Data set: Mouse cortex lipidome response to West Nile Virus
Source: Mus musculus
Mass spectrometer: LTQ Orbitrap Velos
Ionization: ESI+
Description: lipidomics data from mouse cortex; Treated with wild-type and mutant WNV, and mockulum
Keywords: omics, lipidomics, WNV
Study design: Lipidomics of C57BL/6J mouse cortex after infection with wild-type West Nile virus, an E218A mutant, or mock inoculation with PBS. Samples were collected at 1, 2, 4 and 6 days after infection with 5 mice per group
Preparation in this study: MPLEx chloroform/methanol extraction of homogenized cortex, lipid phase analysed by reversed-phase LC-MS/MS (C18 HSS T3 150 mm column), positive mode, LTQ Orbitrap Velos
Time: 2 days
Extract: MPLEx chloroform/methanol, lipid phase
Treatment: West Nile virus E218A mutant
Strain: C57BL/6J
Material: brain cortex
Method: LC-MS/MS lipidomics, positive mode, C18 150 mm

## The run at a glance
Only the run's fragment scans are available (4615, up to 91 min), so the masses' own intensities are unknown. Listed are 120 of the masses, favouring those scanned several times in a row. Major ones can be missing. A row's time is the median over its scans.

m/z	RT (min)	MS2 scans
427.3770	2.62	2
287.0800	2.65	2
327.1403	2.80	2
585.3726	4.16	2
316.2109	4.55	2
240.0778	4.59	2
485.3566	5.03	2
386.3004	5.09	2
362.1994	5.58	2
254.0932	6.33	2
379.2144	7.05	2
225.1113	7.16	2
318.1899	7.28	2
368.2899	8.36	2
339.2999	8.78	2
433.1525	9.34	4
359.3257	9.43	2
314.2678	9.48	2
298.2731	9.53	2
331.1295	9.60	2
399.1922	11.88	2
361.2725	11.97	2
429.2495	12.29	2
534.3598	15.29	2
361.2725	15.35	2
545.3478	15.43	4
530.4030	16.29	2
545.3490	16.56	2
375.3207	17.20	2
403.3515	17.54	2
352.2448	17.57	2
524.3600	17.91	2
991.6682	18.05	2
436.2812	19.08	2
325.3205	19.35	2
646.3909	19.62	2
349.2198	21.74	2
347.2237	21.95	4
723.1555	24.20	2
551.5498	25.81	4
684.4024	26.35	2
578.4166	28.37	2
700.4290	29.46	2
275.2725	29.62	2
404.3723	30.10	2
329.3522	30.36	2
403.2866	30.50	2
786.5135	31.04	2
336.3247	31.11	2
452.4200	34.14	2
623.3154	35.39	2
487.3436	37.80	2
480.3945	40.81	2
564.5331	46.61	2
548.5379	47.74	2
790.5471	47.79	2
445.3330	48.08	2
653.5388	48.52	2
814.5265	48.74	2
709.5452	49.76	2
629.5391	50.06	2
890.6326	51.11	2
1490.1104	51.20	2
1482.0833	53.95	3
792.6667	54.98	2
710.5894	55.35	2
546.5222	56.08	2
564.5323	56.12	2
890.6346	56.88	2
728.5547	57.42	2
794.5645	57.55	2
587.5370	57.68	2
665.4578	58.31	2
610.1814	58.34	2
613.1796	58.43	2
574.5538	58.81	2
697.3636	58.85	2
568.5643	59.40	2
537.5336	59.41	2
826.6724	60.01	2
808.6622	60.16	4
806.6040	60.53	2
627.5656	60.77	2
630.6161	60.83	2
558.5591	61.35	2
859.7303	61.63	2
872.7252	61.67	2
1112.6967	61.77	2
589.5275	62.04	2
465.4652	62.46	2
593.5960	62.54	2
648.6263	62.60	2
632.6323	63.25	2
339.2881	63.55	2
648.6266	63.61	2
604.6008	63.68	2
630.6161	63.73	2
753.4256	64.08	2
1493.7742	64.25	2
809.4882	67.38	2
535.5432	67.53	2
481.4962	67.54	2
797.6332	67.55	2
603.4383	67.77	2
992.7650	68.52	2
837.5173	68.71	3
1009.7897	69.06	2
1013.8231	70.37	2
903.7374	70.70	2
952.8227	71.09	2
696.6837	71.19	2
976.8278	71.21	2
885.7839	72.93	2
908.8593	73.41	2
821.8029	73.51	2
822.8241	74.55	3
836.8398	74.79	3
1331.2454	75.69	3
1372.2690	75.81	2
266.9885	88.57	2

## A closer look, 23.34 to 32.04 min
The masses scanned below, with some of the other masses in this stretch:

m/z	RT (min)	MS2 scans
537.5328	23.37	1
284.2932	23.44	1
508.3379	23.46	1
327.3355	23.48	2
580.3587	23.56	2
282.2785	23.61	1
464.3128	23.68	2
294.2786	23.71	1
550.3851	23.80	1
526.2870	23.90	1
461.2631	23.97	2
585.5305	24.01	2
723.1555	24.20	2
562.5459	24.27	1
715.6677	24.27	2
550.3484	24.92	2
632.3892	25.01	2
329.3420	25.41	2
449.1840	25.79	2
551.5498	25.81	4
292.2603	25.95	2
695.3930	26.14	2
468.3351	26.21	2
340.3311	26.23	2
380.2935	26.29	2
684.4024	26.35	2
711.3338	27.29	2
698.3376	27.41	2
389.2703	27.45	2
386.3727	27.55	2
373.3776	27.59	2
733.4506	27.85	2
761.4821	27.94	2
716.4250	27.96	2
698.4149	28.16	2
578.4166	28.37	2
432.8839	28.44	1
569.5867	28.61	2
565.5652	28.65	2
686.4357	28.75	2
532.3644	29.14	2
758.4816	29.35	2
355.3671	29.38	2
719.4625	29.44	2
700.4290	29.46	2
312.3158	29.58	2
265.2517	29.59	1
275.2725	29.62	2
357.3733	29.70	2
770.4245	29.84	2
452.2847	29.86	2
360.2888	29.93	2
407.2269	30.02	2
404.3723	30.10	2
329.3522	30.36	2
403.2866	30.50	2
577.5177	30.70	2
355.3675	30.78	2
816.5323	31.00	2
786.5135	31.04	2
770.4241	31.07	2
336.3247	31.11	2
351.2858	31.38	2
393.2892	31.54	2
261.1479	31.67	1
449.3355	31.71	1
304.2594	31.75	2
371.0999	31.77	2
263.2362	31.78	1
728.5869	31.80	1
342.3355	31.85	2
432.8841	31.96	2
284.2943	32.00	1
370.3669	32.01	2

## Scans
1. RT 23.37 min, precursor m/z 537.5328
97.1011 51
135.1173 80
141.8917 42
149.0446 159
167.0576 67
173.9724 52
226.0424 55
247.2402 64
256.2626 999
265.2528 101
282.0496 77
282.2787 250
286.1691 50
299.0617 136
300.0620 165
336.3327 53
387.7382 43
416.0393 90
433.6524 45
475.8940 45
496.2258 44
Tentative composition C34H69N2O2+. This scan alone may not settle the call. Estimated probability 0.76.
Peak assignments:
- 97.1011 = C7H13+
- 135.1173 = C10H15+
- 256.2626 = C16H34NO+
- 265.2528 = C18H33O+
- 282.2787 = C18H36NO+

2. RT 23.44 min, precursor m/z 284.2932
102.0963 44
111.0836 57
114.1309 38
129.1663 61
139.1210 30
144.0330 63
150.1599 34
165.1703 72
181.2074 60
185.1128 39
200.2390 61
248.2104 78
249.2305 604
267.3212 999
Tentative composition C18H38NO+.

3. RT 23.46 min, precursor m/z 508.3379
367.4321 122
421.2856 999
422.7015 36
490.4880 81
Tentative composition C25H51NO7P+.

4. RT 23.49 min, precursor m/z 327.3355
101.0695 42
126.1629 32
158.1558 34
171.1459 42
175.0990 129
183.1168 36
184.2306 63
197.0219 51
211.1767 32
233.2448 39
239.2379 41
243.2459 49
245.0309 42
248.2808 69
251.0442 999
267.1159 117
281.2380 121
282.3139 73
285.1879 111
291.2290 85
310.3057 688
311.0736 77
Ion formula C20H43N2O+; adduct and structure open. This scan alone may not settle the call.

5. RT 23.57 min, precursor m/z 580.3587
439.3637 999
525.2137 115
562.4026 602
A weak lead: PE 23:1;O, C28H54NO9P, [M+H]+. This scan alone may not settle the call. Estimated probability 0.70.

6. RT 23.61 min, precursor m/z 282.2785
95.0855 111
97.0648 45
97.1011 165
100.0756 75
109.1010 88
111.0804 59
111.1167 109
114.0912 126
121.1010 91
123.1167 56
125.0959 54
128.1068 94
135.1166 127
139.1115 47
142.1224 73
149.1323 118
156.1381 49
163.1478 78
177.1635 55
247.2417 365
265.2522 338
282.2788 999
A weak lead: FA 18:1 amide, C18H35NO, [M+H]+. Estimated probability 0.51.
Peak assignments:
- 95.0855 = C7H11+ (C11H25NO lost)
- 97.0648 = C6H9O+ (C12H27N lost)
- 97.1011 = C7H13+ (C11H23NO lost)
- 100.0756 = C5H10NO+ (C13H26 lost)
- 109.1010 = C8H13+ (C10H23NO lost)
- 111.0804 = C7H11O+ (C11H25N lost)
- 111.1167 = C8H15+ (C10H21NO lost)
- 114.0912 = C6H12NO+ (C12H24 lost)
- 121.1010 = C9H13+
- 123.1167 = C9H15+ (C9H21NO lost)
- 125.0959 = C8H13O+ (C10H23N lost)
- 128.1068 = C7H14NO+ (C11H22 lost)
- 135.1166 = C10H15+
- 139.1115 = C9H15O+ (C9H21N lost)
- 142.1224 = C8H16NO+ (C10H20 lost)
- 149.1323 = C11H17+
- 156.1381 = C9H18NO+ (C9H18 lost)
- 247.2417 = C18H31+ (H2O + NH3 lost)
- 265.2522 = C18H33O+ (NH3 lost)
- 282.2788 = C18H36NO+ (precursor)

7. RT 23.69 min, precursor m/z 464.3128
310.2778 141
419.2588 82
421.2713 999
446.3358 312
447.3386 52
Ion formula C23H47NO6P+; adduct and structure open. This scan alone may not settle the call. Estimated probability 0.97.
Peak assignments:
- 421.2713 = C21H42O6P+ (C2H5N lost)

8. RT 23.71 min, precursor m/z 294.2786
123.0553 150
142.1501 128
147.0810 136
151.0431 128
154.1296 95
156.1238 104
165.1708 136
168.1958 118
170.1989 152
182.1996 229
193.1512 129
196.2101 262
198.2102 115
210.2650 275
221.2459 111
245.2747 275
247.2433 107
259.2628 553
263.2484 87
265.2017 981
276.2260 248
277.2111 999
No annotation.

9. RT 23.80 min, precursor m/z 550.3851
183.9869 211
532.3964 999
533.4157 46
Tentative composition C28H57NO7P+. Some main peaks are unassigned, so the spectrum may be mixed.

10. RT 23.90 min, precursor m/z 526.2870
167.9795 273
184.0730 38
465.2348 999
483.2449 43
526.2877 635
Candidate ion formulas, none certain: C27H41N3NaO6+ 0.12.

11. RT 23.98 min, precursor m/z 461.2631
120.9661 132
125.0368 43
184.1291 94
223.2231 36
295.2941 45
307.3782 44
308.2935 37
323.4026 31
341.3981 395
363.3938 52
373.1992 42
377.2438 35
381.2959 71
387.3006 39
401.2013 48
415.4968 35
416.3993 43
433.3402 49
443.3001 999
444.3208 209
Ion formula C21H43NaO7P+; adduct and structure open. This scan alone may not settle the call.

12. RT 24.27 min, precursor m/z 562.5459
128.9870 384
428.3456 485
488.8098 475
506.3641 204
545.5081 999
Reads as inorganic or metal-containing ion. Estimated probability 0.65.

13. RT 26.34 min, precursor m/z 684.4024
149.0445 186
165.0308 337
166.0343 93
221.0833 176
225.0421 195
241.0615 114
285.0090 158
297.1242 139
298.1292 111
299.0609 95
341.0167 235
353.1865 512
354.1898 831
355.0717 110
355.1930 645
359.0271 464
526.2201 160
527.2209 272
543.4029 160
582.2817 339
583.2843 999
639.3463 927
Mass differences fit C2H7N to 639.3463.

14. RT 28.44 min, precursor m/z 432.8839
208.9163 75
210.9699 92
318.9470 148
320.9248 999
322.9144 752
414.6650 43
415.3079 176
Reads as inorganic or metal-containing ion. Estimated probability 0.80.

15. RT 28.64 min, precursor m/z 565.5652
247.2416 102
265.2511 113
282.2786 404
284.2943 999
Ion formula C36H73N2O2+; adduct and structure open. Estimated probability 0.97.
Peak assignments:
- 247.2416 = C18H31+
- 265.2511 = C18H33O+
- 282.2786 = C18H36NO+
- 284.2943 = C18H38NO+

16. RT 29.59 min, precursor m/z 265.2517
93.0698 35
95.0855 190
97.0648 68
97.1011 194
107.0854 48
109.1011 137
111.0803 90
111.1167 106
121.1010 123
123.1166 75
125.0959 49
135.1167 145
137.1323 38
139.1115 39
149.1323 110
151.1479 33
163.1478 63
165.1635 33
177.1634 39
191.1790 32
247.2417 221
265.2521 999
Ion formula C18H33O+; adduct and structure open. Estimated probability 1.00.
Peak assignments:
- 93.0698 = C7H9+ (C11H24O lost)
- 95.0855 = C7H11+ (C11H22O lost)
- 97.0648 = C6H9O+ (C12H24 lost)
- 97.1011 = C7H13+ (C11H20O lost)
- 107.0854 = C8H11+ (C10H22O lost)
- 109.1011 = C8H13+ (C10H20O lost)
- 111.0803 = C7H11O+ (C11H22 lost)
- 111.1167 = C8H15+ (C10H18O lost)
- 121.1010 = C9H13+ (C9H20O lost)
- 123.1166 = C9H15+ (C9H18O lost)
- 125.0959 = C8H13O+ (C10H20 lost)
- 135.1167 = C10H15+ (C8H18O lost)
- 137.1323 = C10H17+ (C8H16O lost)
- 139.1115 = C9H15O+ (C9H18 lost)
- 149.1323 = C11H17+ (C7H16O lost)
- 151.1479 = C11H19+ (C7H14O lost)
- 163.1478 = C12H19+ (C6H14O lost)
- 165.1635 = C12H21+ (C6H12O lost)
- 177.1634 = C13H21+ (C5H12O lost)
- 191.1790 = C14H23+ (C4H10O lost)
- 247.2417 = C18H31+ (H2O lost)
- 265.2521 = C18H33O+ (precursor)

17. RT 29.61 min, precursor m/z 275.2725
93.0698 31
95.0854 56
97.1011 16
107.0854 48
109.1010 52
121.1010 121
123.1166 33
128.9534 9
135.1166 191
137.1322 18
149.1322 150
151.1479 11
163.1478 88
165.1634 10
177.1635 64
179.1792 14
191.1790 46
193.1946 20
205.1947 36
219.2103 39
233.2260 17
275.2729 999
Ion formula C20H35+; adduct and structure open. Estimated probability 1.00. Likely class: Unsaturated hydrocarbons.
Peak assignments:
- 93.0698 = C7H9+ (C13H26 lost)
- 95.0854 = C7H11+ (C13H24 lost)
- 97.1011 = C7H13+ (C13H22 lost)
- 107.0854 = C8H11+ (C12H24 lost)
- 109.1010 = C8H13+ (C12H22 lost)
- 121.1010 = C9H13+ (C11H22 lost)
- 123.1166 = C9H15+ (C11H20 lost)
- 135.1166 = C10H15+ (C10H20 lost)
- 137.1322 = C10H17+ (C10H18 lost)
- 149.1322 = C11H17+ (C9H18 lost)
- 151.1479 = C11H19+ (C9H16 lost)
- 163.1478 = C12H19+ (C8H16 lost)
- 165.1634 = C12H21+ (C8H14 lost)
- 177.1635 = C13H21+ (C7H14 lost)
- 179.1792 = C13H23+ (C7H12 lost)
- 191.1790 = C14H23+ (C6H12 lost)
- 193.1946 = C14H25+ (C6H10 lost)
- 205.1947 = C15H25+ (C5H10 lost)
- 219.2103 = C16H27+ (C4H8 lost)
- 233.2260 = C17H29+ (C3H6 lost)
- 275.2729 = C20H35+ (precursor)

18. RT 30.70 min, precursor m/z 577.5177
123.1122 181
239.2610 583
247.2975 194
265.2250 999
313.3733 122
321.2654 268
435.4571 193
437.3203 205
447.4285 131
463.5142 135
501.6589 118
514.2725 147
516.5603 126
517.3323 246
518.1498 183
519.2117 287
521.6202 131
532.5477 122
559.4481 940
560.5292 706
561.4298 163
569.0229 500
Ion formula C37H69O4+; adduct and structure open. This scan alone may not settle the call.

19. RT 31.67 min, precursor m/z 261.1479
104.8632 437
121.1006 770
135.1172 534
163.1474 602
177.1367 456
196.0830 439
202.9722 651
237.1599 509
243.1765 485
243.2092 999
Tentative composition C16H21O3+. This scan alone may not settle the call.

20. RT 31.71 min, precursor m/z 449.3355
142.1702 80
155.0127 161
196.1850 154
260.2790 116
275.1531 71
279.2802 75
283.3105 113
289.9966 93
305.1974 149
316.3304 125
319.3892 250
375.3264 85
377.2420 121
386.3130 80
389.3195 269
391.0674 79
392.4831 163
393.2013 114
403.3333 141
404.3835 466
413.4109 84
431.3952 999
Tentative composition C26H45N2O4+.

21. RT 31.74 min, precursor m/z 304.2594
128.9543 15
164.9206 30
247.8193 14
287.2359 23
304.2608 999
Ion formula C18H35NNaO+; adduct and structure open. Another ion of the same compound would help confirm this.

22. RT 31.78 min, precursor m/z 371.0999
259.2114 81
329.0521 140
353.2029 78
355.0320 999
Reads as siloxane background ion. This scan alone may not settle the call. Estimated probability 0.93.

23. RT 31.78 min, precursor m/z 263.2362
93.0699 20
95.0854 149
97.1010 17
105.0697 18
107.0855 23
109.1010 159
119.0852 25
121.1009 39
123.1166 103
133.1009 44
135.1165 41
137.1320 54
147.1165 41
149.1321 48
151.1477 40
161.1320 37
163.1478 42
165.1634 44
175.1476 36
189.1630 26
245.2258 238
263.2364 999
Probably FA 18:2, C18H32O2, as [M+H-H2O]+. Estimated probability 0.71.
Peak assignments:
- 93.0699 = C7H9+ (C11H22O lost)
- 95.0854 = C7H11+ (C11H20O lost)
- 97.1010 = C7H13+ (C11H18O lost)
- 105.0697 = C8H9+ (C10H22O lost)
- 107.0855 = C8H11+ (C10H20O lost)
- 109.1010 = C8H13+ (C10H18O lost)
- 119.0852 = C9H11+ (C9H20O lost)
- 121.1009 = C9H13+ (C9H18O lost)
- 123.1166 = C9H15+ (C9H16O lost)
- 133.1009 = C10H13+ (C8H18O lost)
- 135.1165 = C10H15+ (C8H16O lost)
- 137.1320 = C10H17+ (C8H14O lost)
- 147.1165 = C11H15+ (C7H16O lost)
- 149.1321 = C11H17+ (C7H14O lost)
- 151.1477 = C11H19+ (C7H12O lost)
- 161.1320 = C12H17+ (C6H14O lost)
- 163.1478 = C12H19+ (C6H12O lost)
- 165.1634 = C12H21+ (C6H10O lost)
- 175.1476 = C13H19+ (C5H12O lost)
- 189.1630 = C14H21+ (C4H10O lost)
- 245.2258 = C18H29+ (H2O lost)
- 263.2364 = C18H31O+ (precursor)

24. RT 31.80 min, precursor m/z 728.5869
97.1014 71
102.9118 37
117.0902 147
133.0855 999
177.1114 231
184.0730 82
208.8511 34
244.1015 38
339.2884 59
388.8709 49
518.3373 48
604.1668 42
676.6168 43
[M+NH4]+ of C38H78O11; a weak lead is CCCCCCCCCCCCCCCCCCOCCOCCOCCOCCOCCOCCOCCOCCOCCOCCO or something close to it. Estimated probability 0.60.
Peak assignments:
- 97.1014 = C7H13+
- 117.0902 = C6H13O2+
- 339.2884 = C21H39O3+

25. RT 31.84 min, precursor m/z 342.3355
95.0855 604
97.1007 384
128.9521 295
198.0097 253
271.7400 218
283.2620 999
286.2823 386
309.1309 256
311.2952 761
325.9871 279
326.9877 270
Ion formula C21H44NO2+; adduct and structure open. Estimated probability 0.97.
Peak assignments:
- 95.0855 = C7H11+
- 97.1007 = C7H13+
- 283.2620 = C18H35O2+ (C3H9N lost)
- 311.2952 = C20H39O2+ (CH5N lost)

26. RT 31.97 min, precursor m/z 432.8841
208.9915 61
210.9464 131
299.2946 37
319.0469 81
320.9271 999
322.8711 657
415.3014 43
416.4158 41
Reads as inorganic or metal-containing ion. Estimated probability 0.80.

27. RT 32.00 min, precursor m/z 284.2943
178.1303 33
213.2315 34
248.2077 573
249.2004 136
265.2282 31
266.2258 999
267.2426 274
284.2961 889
Tentative composition C18H38NO+. Some main peaks are unassigned, so the spectrum may be mixed.

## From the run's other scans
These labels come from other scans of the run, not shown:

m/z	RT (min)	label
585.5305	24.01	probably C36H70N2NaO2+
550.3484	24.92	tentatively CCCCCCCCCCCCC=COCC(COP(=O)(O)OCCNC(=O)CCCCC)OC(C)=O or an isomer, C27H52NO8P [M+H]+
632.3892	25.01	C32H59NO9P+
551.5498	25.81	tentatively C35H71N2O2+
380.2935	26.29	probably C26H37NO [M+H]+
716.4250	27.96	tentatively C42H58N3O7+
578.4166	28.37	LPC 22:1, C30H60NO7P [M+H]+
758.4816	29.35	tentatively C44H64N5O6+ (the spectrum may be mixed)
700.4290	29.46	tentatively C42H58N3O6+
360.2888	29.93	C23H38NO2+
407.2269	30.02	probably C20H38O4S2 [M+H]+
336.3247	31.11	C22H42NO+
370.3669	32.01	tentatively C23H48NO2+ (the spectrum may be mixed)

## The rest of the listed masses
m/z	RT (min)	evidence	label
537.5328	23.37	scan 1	tentatively C34H69N2O2+
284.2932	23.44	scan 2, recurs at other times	tentatively C18H38NO+ (perhaps background, or a peak's tail)
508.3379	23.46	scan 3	tentatively C25H51NO7P+
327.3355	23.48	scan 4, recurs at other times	probably C20H43N2O+ (perhaps background, or a peak's tail)
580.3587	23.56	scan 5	tentatively PE 23:1;O, C28H54NO9P [M+H]+
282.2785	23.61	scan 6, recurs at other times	tentatively FA 18:1 amide, C18H35NO [M+H]+, usually a lab contaminant (perhaps background, or a peak's tail)
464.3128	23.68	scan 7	probably C23H47NO6P+
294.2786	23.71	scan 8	unassigned
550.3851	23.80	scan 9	tentatively C28H57NO7P+ (the spectrum may be mixed)
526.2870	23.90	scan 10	unassigned
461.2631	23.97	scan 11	probably C21H43NaO7P+
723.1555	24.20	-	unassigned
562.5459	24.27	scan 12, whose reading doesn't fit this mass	unassigned
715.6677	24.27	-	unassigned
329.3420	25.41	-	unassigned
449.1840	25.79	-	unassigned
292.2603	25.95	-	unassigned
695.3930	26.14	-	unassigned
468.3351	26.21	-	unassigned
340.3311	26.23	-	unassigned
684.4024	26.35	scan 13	unassigned
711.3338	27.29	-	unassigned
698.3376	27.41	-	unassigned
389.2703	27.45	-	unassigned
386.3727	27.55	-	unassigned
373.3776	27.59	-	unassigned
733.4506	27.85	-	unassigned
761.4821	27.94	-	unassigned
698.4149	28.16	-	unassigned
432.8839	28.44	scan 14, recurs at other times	probably an inorganic or metal-containing ion (perhaps background, or a peak's tail)
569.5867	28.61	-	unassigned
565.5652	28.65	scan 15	C36H73N2O2+
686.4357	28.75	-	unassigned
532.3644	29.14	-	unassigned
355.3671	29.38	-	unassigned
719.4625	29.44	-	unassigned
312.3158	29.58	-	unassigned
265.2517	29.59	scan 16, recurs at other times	C18H33O+ (perhaps background, or a peak's tail)
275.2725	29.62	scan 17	C20H35+
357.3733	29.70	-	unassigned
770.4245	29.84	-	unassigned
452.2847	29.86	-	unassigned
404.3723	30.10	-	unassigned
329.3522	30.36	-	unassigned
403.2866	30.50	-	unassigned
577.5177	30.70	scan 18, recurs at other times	probably C37H69O4+ (perhaps background, or a peak's tail)
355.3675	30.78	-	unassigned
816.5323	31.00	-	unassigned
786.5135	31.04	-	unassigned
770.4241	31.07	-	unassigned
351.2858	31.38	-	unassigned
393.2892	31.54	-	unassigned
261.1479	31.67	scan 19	tentatively C16H21O3+
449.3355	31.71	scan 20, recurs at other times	tentatively C26H45N2O4+ (perhaps background, or a peak's tail)
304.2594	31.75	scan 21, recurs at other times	probably C18H35NNaO+ (perhaps background, or a peak's tail)
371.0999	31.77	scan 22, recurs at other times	probably a siloxane background ion (perhaps background, or a peak's tail)
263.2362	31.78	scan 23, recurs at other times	likely FA 18:2, C18H32O2 [M+H-H2O]+ (perhaps background, or a peak's tail)
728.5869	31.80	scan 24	tentatively CCCCCCCCCCCCCCCCCCOCCOCCOCCOCCOCCOCCOCCOCCOCCOCCO or an isomer, C38H78O11 [M+NH4]+, usually a lab contaminant
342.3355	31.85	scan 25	C21H44NO2+
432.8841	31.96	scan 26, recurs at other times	probably an inorganic or metal-containing ion (perhaps background, or a peak's tail)
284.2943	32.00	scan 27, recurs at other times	tentatively C18H38NO+ (the spectrum may be mixed) (perhaps background, or a peak's tail)